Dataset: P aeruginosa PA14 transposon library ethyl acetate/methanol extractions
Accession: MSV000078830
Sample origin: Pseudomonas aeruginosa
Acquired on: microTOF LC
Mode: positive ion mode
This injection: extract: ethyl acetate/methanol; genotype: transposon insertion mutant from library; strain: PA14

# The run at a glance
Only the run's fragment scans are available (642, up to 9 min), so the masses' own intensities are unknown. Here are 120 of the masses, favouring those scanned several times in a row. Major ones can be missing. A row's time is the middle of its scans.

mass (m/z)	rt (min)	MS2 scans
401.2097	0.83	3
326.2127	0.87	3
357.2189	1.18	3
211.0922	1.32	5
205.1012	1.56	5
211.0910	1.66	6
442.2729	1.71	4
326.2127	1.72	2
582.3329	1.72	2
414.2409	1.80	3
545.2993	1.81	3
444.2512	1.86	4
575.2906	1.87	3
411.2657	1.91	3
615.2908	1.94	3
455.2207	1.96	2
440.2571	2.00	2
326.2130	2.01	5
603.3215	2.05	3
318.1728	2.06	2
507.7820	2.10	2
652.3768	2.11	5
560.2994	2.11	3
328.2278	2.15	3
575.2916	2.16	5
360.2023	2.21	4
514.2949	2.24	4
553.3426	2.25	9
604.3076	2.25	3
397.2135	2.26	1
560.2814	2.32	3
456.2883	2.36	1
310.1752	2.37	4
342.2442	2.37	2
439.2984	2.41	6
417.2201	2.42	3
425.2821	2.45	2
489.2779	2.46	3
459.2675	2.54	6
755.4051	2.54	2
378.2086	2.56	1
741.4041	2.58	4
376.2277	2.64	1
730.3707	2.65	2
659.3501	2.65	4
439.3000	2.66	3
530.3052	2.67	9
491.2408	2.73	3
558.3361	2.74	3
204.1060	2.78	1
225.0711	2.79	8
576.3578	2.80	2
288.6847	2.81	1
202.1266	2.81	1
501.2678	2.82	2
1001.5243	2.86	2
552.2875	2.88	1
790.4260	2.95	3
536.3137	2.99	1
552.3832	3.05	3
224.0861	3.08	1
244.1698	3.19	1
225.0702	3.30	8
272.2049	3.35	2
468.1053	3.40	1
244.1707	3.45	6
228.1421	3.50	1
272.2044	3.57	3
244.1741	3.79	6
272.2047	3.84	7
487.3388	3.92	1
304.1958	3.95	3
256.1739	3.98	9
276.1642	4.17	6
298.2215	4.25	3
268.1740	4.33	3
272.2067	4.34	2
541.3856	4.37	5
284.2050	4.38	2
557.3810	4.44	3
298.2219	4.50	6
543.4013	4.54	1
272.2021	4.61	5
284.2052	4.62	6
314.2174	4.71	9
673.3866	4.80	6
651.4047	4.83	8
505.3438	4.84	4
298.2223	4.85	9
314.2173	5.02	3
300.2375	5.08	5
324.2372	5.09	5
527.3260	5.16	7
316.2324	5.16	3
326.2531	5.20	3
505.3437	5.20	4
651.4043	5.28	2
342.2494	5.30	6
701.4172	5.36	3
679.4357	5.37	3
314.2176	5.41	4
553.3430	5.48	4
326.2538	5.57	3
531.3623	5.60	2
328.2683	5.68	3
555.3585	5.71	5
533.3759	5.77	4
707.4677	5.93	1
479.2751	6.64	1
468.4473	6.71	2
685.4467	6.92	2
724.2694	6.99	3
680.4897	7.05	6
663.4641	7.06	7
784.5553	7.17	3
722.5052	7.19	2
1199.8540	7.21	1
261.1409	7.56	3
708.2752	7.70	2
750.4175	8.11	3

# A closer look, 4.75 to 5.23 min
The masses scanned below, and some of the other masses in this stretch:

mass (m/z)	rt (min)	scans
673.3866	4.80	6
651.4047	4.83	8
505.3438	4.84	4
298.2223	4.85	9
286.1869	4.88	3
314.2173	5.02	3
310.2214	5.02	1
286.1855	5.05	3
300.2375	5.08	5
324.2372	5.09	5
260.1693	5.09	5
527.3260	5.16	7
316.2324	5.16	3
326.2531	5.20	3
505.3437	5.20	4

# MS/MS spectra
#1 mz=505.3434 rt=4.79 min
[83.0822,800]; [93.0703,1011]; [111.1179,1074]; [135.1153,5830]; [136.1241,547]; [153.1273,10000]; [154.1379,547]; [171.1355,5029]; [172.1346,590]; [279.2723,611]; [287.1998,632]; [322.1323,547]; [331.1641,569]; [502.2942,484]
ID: [M+H]+ of C26H48O9; probably Rha-C10-C10, CCCCCCCC(CC(=O)O)OC(=O)CC(CCCCCCC)OC1OC(C)C(O)C(O)C1O or a near isomer. Confidence 0.77. Class: Fatty Acyls.
Peaks: 93.0703: C7H9+ | 111.1179: C8H15+ | 135.1153: C10H15+ | 153.1273: C10H17O+

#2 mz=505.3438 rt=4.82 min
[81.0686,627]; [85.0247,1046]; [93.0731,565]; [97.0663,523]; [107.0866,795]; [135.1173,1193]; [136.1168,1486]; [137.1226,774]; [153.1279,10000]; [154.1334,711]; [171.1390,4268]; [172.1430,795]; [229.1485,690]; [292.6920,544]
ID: [M+H]+ of C26H48O9; probably Rha-C10-C10, CCCCCCCC(CC(=O)O)OC(=O)CC(CCCCCCC)OC1OC(C)C(O)C(O)C1O or a near isomer. Confidence 0.76.
Peaks: 81.0686: C6H9+ | 97.0663: C6H9O+ | 107.0866: C8H11+ | 135.1173: C10H15+ | 153.1279: C10H17O+ | 171.1390: C10H19O2+

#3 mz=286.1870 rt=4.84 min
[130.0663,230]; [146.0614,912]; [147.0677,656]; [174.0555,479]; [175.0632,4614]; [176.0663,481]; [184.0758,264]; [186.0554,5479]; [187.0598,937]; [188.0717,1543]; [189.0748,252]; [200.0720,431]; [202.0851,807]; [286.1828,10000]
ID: Reads as calcium adduct ion (CaC15H29NNa+). Confidence 0.79.

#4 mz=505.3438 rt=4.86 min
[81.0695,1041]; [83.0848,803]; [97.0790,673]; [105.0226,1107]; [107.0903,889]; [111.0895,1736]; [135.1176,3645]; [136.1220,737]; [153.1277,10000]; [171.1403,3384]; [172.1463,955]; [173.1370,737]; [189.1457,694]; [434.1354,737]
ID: [M+H]+ of C26H48O9; probably Rha-C10-C10, CCCCCCCC(CC(=O)O)OC(=O)CC(CCCCCCC)OC1OC(C)C(O)C(O)C1O or a near isomer. Confidence 0.77.
Peaks: 81.0695: C6H9+ | 83.0848: C6H11+ | 135.1176: C10H15+ | 153.1277: C10H17O+

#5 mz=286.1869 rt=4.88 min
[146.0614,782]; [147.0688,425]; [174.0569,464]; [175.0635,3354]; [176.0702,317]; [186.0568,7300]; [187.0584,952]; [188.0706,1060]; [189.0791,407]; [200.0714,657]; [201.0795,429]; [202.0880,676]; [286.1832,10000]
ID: Reads as calcium adduct ion (CaC15H29NNa+). Confidence 0.79.

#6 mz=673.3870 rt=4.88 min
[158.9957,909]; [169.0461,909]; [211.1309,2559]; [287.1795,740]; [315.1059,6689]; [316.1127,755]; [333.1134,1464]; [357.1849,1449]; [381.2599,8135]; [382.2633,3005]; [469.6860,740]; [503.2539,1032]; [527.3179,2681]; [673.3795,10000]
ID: [M+Na]+ of C32H58O13; a weak lead is Rha-Rha-C10-C10, CCCCCCCC(CC(=O)O)OC(=O)CC(CCCCCCC)OC1OC(C)C(O)C(O)C1OC1OC(C)C(O)C(O)C1O or something close to it. Confidence 0.63.
Peaks: 169.0461: C6H10NaO4+ | 503.2539: C24H39O11+ | 527.3179: C26H48NaO9+ | 673.3795: C32H58NaO13+ (precursor)

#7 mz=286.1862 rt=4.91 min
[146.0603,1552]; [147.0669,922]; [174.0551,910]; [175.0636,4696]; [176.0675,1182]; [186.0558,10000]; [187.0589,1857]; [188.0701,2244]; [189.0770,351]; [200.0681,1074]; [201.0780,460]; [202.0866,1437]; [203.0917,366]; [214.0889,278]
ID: Reads as calcium adduct ion (CaC15H29NNa+). Confidence 0.79.

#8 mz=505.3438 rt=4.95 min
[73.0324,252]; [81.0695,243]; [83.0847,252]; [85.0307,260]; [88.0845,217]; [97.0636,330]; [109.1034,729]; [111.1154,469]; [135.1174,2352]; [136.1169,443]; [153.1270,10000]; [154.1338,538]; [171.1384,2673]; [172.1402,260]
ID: [M+H]+ of C26H48O9; probably Rha-C10-C10, CCCCCCCC(CC(=O)O)OC(=O)CC(CCCCCCC)OC1OC(C)C(O)C(O)C1O or a near isomer. Confidence 0.79. Class: Fatty Acyls.
Peaks: 111.1154: C8H15+ | 135.1174: C10H15+ | 153.1270: C10H17O+ | 171.1384: C10H19O2+

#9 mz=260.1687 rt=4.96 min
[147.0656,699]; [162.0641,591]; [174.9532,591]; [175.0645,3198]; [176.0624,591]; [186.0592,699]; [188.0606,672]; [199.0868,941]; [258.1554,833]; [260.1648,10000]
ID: Reads as calcium adduct ion (CaC15H26N+). A better scan would help confirm this. Confidence 0.64.

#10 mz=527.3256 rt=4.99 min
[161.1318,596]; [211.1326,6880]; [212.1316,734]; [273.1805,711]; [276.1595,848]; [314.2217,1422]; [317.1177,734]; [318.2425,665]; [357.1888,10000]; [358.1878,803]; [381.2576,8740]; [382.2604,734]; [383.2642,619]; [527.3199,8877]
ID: [M+Na]+ of C26H48O9; probably Rha-C10-C10, CCCCCCCC(CC(=O)O)OC(=O)CC(CCCCCCC)OC1OC(C)C(O)C(O)C1O or a near isomer. Confidence 0.79.
Peaks: 273.1805: C16H26NaO2+ | 317.1177: C12H22NaO8+ | 381.2576: C20H38NaO5+ | 527.3199: C26H48NaO9+ (precursor)

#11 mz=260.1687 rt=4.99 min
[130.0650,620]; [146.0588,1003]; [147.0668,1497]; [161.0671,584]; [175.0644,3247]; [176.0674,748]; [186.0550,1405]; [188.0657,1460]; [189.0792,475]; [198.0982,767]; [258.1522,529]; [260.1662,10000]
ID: Likely formula C16H21NO2 ([M+H]+, ion C16H22NO2+). Confidence 0.75.
Chance of each structure for C16H21NO2 [M+H]+: 2-heptyl-3-hydroxy-4(1H)-Quinolone, CCCCCCCc1nc2ccccc2c(O)c1O (24%) | not listed (76%)
Peaks: 130.0650: C9H8N+ | 146.0588: C9H8NO+ | 260.1662: C16H22NO2+ (precursor)

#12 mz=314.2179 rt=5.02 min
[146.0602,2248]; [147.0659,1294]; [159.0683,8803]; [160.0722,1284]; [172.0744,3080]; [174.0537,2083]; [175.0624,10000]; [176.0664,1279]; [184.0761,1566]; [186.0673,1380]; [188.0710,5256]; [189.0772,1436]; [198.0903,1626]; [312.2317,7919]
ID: Reads as magnesium adduct ion (MgC16H31N2ONa+). Confidence 0.61.

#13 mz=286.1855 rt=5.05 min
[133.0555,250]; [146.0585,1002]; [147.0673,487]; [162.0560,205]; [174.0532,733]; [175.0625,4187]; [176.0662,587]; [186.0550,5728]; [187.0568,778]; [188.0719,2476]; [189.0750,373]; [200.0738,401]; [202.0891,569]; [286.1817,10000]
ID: Reads as calcium adduct ion (CaC15H29NNa+). Confidence 0.79.

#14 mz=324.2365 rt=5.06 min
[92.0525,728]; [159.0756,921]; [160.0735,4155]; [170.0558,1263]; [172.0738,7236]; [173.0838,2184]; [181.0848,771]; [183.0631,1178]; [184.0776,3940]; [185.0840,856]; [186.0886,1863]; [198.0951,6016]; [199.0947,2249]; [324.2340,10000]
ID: Ion formula probably C22H30NO+. A better scan would help confirm this.

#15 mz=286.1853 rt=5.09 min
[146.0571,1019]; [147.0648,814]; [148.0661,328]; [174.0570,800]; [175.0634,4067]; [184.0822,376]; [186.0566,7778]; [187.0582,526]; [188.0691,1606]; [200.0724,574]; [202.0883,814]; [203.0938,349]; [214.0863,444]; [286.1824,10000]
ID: Reads as calcium adduct ion (CaC17H28N+). Confidence 0.81.

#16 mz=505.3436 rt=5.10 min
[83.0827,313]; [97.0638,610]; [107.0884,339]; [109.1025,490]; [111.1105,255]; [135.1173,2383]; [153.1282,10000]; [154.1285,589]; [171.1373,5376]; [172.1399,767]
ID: Appears at about the same time as scan 10, and together they fit one molecule, C26H48O9, as [M+Na]+ there and [M+H]+ here. [M+H]+ of C26H48O9; probably Rha-C10-C10, CCCCCCCC(CC(=O)O)OC(=O)CC(CCCCCCC)OC1OC(C)C(O)C(O)C1O or a near isomer. Confidence 0.78.
Peaks: 97.0638: C6H9O+ | 109.1025: C8H13+ | 135.1173: C10H15+ | 153.1282: C10H17O+ | 171.1373: C10H19O2+

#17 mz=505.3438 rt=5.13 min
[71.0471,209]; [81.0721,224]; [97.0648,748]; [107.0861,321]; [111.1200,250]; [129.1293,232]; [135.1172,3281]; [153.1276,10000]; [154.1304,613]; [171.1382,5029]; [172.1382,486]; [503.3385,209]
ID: Comes out with scan 10, and the two masses fit one molecule, C26H48O9, as [M+Na]+ there and [M+H]+ here. [M+H]+ of C26H48O9; probably Rha-C10-C10, CCCCCCCC(CC(=O)O)OC(=O)CC(CCCCCCC)OC1OC(C)C(O)C(O)C1O or a near isomer. Confidence 0.80. Class: Fatty Acyls.
Peaks: 97.0648: C6H9O+ | 135.1172: C10H15+ | 153.1276: C10H17O+ | 171.1382: C10H19O2+

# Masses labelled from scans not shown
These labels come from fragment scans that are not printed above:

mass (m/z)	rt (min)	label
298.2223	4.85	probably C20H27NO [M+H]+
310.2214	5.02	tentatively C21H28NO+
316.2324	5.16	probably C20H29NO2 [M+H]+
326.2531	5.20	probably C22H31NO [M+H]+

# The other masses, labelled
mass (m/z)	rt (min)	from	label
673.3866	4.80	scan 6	tentatively Rha-Rha-C10-C10 or an isomer, C32H58O13 [M+Na]+
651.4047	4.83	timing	probably [M+H]+ of the molecule that gives 673.3866 (tentatively Rha-Rha-C10-C10 or an isomer)
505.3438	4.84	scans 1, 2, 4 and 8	likely Rha-C10-C10 or an isomer, C26H48O9 [M+H]+
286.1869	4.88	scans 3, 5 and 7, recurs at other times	probably a calcium adduct ion (perhaps background, or a peak's tail)
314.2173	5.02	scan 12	probably a magnesium adduct ion
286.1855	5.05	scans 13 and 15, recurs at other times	probably a calcium adduct ion (perhaps background, or a peak's tail)
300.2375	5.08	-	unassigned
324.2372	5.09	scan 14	tentatively C22H30NO+
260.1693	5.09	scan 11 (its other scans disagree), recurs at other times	probably C16H21NO2 [M+H]+ (perhaps background, or a peak's tail)
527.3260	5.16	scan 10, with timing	probably [M+Na]+ of the molecule that gives 505.3437 (likely Rha-C10-C10 or an isomer)
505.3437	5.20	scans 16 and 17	likely Rha-C10-C10 or an isomer, C26H48O9 [M+H]+

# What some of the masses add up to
- At 4.80 min, 2 masses probably come from one molecule, tentatively Rha-Rha-C10-C10 or an isomer (C32H58O13): 673.3866 [M+Na]+ and 651.4047 [M+H]+.
- At 5.20 min, 2 masses probably come from one molecule, likely Rha-C10-C10 or an isomer (C26H48O9): 505.3437 [M+H]+ and 527.3260 [M+Na]+.